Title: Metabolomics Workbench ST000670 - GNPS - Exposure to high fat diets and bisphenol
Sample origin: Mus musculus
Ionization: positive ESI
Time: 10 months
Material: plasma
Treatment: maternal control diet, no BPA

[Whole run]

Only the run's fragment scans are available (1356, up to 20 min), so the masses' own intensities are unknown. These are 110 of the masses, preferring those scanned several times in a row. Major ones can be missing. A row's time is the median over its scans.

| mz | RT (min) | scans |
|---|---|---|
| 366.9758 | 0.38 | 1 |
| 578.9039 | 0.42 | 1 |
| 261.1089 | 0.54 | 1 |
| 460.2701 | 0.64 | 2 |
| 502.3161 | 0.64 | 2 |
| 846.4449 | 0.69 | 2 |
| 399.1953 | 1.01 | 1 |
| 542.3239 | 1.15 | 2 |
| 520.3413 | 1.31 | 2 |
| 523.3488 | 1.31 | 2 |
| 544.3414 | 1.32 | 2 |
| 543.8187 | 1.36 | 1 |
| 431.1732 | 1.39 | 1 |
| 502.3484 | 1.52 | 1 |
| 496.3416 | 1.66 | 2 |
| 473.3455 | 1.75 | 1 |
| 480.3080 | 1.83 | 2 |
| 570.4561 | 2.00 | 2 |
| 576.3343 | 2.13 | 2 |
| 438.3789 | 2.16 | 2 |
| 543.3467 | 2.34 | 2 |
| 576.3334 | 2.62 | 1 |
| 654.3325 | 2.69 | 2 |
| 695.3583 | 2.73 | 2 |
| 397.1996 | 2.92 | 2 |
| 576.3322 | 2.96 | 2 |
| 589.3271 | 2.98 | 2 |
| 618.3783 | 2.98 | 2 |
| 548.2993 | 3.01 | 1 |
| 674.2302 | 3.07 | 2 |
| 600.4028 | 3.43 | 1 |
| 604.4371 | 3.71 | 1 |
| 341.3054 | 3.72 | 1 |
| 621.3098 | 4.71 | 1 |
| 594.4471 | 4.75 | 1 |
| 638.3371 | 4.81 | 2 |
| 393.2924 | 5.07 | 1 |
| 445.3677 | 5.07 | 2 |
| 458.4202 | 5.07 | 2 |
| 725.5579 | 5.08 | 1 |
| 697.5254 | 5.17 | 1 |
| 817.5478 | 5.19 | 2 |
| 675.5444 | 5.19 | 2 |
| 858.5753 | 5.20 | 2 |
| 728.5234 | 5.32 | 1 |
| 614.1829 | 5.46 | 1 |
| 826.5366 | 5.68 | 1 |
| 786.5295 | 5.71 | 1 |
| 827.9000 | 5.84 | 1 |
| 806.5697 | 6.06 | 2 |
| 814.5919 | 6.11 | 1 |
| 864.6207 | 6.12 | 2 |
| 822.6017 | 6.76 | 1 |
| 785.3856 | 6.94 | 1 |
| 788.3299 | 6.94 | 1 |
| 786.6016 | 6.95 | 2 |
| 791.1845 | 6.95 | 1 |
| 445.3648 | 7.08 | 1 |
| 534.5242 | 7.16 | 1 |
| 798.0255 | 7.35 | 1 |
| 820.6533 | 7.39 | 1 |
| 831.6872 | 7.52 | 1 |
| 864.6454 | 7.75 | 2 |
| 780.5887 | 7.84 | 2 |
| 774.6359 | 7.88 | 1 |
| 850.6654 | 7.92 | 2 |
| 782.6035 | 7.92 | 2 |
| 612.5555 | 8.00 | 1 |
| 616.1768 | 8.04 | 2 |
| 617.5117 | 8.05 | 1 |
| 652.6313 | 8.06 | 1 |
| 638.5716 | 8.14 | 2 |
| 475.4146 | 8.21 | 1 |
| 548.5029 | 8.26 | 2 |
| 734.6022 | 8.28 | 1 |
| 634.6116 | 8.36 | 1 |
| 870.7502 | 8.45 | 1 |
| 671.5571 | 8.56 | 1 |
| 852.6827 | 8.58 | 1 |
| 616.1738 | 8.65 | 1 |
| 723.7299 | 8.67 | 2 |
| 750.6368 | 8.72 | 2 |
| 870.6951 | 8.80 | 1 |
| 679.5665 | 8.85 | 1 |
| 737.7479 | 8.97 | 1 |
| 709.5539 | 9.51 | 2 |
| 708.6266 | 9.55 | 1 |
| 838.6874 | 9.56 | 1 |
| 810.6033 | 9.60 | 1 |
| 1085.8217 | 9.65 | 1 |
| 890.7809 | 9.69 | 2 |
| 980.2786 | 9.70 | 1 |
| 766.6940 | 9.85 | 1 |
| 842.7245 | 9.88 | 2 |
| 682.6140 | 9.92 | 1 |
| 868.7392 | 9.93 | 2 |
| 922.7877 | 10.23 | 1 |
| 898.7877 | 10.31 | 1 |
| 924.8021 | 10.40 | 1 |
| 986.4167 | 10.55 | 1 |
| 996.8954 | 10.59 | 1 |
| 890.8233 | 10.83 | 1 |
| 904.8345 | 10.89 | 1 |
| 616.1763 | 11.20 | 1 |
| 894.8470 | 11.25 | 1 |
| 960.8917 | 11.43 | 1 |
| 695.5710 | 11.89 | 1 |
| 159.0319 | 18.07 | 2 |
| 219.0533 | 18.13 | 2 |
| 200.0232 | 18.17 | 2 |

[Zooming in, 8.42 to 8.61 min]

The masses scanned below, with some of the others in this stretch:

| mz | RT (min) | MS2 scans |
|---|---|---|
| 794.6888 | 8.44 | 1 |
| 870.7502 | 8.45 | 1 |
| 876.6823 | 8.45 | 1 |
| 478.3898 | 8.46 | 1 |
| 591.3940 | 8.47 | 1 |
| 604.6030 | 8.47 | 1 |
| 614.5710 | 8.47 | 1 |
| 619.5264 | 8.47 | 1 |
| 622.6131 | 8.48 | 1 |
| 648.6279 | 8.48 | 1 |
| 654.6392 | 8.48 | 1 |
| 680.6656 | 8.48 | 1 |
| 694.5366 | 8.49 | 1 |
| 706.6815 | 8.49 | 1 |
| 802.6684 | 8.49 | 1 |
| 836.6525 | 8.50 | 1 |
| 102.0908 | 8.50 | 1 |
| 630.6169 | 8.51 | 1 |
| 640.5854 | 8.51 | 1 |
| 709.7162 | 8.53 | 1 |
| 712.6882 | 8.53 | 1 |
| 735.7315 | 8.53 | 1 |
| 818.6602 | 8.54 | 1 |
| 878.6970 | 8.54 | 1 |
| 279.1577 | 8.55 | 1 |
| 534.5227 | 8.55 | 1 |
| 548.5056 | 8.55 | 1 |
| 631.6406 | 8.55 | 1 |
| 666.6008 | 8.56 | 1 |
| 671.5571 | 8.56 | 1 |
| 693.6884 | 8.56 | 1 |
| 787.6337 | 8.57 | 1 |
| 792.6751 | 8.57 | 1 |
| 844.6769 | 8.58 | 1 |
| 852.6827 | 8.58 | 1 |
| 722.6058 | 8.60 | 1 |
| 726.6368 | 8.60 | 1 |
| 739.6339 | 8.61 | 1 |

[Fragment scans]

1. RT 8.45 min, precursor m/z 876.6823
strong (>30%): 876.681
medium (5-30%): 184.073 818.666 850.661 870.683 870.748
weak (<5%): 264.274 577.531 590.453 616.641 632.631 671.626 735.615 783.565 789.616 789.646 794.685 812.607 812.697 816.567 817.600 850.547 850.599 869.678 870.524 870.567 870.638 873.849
[M+H]+ of PC O-44:6, C52H94NO7P (rule-based lipid annotation).
Peak assignments: 184.073: C5H15NO4P+; 789.616: C48H86O6P+ (loss of C4H9NO); 876.681: C52H95NO7P+ precursor

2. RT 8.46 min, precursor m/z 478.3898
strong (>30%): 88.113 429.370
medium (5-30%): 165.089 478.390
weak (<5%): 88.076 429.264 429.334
Ion formula probably C29H52NO4+. (p = 0.59).
Peak assignments: 88.113: C5H14N+; 478.390: C29H52NO4+ precursor

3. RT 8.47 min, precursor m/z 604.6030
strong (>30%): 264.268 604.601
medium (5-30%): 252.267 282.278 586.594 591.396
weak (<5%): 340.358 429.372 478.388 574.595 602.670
The ion is C40H78NO2+. (p = 1.00).
Peak assignments: 252.267: C17H34N+; 264.268: C18H34N+; 282.278: C18H36NO+; 574.595: C39H76NO+ (loss of CH2O); 586.594: C40H76NO+ (loss of H2O); 604.601: C40H78NO2+ precursor

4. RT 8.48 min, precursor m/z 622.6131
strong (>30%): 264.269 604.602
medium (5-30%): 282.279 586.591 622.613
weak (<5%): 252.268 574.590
[M+H]+ of Cer 18:1;O2/22:0, C40H79NO3 (rule-based lipid annotation). Double-bond positions are not determined.
Peak assignments: 252.268: C17H34N+; 264.269: C18H34N+; 282.279: C18H36NO+; 586.591: C40H76NO+ (loss of 2 H2O); 604.602: C40H78NO2+ (loss of H2O); 622.613: C40H80NO3+ precursor

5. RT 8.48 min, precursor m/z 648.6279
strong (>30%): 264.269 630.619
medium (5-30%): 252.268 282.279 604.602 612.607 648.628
Lipid: Cer 18:1;O2/24:1 (C42H81NO3, [M+H]+).
Peak assignments: 252.268: C17H34N+; 264.269: C18H34N+; 282.279: C18H36NO+; 604.602: C40H78NO2+ (loss of C2H4O); 612.607: C42H78NO+ (loss of 2 H2O); 630.619: C42H80NO2+ (loss of H2O); 648.628: C42H82NO3+ precursor

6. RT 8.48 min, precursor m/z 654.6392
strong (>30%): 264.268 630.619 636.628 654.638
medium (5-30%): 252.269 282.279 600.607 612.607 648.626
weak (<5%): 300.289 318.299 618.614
Likely formula C41H83NO4 ([M+H]+, ion C41H84NO4+). (p = 0.77). Likely class: Sphingolipids.
Peak assignments: 252.269: C17H34N+; 264.268: C18H34N+; 282.279: C18H36NO+; 300.289: C18H38NO2+; 600.607: C41H78NO+ (loss of 3 H2O); 618.614: C41H80NO2+ (loss of 2 H2O); 636.628: C41H82NO3+ (loss of H2O); 654.638: C41H84NO4+ precursor

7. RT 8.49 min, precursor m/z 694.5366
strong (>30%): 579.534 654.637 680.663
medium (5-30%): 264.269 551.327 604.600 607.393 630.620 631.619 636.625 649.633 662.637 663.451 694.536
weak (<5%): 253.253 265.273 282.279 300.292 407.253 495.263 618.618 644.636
The ion is C37H77NO8P+. Much of the strong signal is not assigned to this ion.

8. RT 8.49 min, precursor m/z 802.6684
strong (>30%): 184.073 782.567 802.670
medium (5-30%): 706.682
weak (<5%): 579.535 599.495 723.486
[M+H]+ of PC O-38:1, C46H92NO7P (rule-based lipid annotation).
Peak assignments: 184.073: C5H15NO4P+; 802.670: C46H93NO7P+ precursor

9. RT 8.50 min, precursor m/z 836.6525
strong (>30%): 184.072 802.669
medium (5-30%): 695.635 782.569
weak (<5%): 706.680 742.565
Ion formula probably C49H91NO7P+.

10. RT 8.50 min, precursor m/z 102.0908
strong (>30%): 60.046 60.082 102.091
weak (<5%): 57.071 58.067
Ion formula probably C5H12NO+.

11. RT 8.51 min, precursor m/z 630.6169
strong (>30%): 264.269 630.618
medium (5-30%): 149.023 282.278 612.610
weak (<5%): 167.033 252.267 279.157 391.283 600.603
Comes out with scan 5, and the two masses fit one molecule, C42H81NO3, as [M+H]+ there and [M+H-H2O]+ here. The ion is then C42H80NO2+.
Peak assignments: 252.267: C17H34N+; 264.269: C18H34N+; 282.278: C18H36NO+; 600.603: C41H78NO+ (loss of CH2O); 612.610: C42H78NO+ (loss of H2O); 630.618: C42H80NO2+ precursor

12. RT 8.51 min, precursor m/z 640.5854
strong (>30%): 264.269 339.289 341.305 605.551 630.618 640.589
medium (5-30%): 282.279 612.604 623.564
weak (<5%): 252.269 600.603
The ion is C39H78NO5+. (p = 1.00). Likely class: Glycerolipids.
Peak assignments: 252.269: C17H34N+; 264.269: C18H34N+; 282.279: C18H36NO+; 339.289: C21H39O3+; 341.305: C21H41O3+; 605.551: C39H73O4+ (loss of H2O + NH3); 623.564: C39H75O5+ (loss of NH3); 640.589: C39H78NO5+ precursor

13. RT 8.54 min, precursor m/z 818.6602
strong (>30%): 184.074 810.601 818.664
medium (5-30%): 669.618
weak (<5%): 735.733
Ion formula probably C46H93NO8P+. Much of the strong signal is not assigned to this ion.

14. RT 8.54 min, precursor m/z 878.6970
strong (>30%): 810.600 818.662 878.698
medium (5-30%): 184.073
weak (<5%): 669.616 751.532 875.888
Likely formula C52H96NO7P ([M+H]+, ion C52H97NO7P+). (p = 0.71).
Peak assignments: 184.073: C5H15NO4P+; 669.616: C45H81O3+; 878.698: C52H97NO7P+ precursor

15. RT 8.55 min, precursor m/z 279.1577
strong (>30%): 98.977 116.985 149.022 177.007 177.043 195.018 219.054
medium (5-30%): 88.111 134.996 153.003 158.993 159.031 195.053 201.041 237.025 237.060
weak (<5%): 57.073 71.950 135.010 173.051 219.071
Likely formula C16H22O4 ([M+H]+, ion C16H23O4+). Much of the strong signal is not assigned to this ion.

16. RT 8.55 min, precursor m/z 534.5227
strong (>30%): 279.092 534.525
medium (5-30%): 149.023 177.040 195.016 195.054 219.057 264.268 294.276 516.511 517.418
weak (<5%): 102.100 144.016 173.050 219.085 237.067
Ion formula probably C35H68NO2+. This scan alone may not settle the call.

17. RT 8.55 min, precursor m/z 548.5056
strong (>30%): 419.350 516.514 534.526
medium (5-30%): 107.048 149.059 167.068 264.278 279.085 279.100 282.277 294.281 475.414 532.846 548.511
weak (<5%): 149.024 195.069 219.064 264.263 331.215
Likely formula C35H62O3 ([M+NH4]+, ion C35H66NO3+).

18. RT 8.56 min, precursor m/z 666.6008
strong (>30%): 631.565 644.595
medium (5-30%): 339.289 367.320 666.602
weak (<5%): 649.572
The ion is C41H80NO5+. Much of the strong signal is not assigned to this ion.

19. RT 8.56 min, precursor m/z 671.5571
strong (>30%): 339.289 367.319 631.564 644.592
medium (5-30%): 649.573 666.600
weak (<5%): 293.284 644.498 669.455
Ion formula probably C41H76NaO5+. (p = 0.54)

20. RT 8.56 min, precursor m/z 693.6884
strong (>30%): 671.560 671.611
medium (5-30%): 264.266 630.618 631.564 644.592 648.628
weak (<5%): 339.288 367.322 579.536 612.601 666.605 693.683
Ion formula probably C44H89N2O3+. Much of the strong signal is not assigned to this ion.

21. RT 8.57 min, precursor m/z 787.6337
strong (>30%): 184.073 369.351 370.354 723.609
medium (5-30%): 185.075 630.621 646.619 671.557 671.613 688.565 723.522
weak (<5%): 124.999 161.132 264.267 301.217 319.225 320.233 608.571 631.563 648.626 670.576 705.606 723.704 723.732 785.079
Ion formula probably C44H88N2O7P+. (p = 0.76). Likely class: Glycerophospholipids.
Peak assignments: 184.073: C5H15NO4P+; 630.621: C42H80NO2+; 688.565: C39H79NO6P+ (loss of C5H9NO)

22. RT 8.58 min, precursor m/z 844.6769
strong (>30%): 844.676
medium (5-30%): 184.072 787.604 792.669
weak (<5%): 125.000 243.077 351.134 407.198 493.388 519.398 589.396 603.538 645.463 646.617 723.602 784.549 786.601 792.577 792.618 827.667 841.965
phosphatidylcholine; PC 40:1; C48H94NO8P; [M+H]+.
Peak assignments: 184.072: C5H15NO4P+; 493.388: C30H53O5+; 603.538: C39H71O4+; 786.601: C44H85NO8P+ (loss of C4H10); 844.676: C48H95NO8P+ precursor

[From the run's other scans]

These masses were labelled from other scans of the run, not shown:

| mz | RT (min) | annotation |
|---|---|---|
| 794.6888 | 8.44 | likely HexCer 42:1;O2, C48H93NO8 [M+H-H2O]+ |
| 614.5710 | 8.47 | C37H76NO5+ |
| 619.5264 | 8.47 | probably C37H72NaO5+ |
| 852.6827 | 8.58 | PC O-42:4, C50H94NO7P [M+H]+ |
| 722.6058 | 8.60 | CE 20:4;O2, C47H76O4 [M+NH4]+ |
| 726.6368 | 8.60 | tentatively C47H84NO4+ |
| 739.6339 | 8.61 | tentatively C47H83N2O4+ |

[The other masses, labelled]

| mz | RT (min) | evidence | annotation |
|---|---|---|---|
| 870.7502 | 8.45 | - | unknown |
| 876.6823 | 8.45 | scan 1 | PC O-44:6, C52H94NO7P [M+H]+ |
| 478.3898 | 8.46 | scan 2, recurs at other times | tentatively C29H52NO4+ (perhaps background, or a peak's tail) |
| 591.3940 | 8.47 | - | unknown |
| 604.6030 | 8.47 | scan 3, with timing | probably [M+H-H2O]+ of the molecule that gives 622.6131 (Cer 18:1;O2/22:0) |
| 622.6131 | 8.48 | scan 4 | Cer 18:1;O2/22:0, C40H79NO3 [M+H]+ |
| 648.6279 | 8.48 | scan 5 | Cer 18:1;O2/24:1, C42H81NO3 [M+H]+ |
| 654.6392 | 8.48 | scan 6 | probably C41H83NO4 [M+H]+ |
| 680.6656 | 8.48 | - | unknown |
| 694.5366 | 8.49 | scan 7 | probably C37H77NO8P+ (the spectrum may be mixed) |
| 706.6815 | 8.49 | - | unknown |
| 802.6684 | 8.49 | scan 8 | PC O-38:1, C46H92NO7P [M+H]+ |
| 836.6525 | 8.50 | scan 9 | tentatively C49H91NO7P+ |
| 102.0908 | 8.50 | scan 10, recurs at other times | tentatively C5H12NO+ (perhaps background, or a peak's tail) |
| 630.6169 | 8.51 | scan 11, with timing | probably [M+H-H2O]+ of the molecule that gives 648.6279 (Cer 18:1;O2/24:1) |
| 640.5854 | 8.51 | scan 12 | C39H78NO5+ |
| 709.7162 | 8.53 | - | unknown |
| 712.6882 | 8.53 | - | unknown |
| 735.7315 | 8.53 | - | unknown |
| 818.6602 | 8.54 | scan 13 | tentatively C46H93NO8P+ (the spectrum may be mixed) |
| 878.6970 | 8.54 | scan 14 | probably C52H96NO7P [M+H]+ |
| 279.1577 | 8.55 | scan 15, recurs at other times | probably C16H22O4 [M+H]+ (the spectrum may be mixed) (perhaps background, or a peak's tail) |
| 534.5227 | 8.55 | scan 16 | tentatively C35H68NO2+ |
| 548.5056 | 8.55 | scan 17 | probably C35H62O3 [M+NH4]+ |
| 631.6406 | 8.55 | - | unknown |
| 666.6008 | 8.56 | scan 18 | probably C41H80NO5+ (the spectrum may be mixed) |
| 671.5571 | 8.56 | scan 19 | tentatively C41H76NaO5+ |
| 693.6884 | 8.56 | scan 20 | tentatively C44H89N2O3+ (the spectrum may be mixed) |
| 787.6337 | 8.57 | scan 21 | tentatively C44H88N2O7P+ |
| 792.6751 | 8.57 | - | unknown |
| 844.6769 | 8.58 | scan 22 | PC 40:1, C48H94NO8P [M+H]+ |

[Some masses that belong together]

- At 8.48 min, 2 masses probably come from one molecule, Cer 18:1;O2/22:0 (C40H79NO3): 622.6131 [M+H]+ and 604.6030 [M+H-H2O]+.
- At 8.48 min, 2 masses probably come from one molecule, Cer 18:1;O2/24:1 (C42H81NO3): 648.6279 [M+H]+ and 630.6169 [M+H-H2O]+.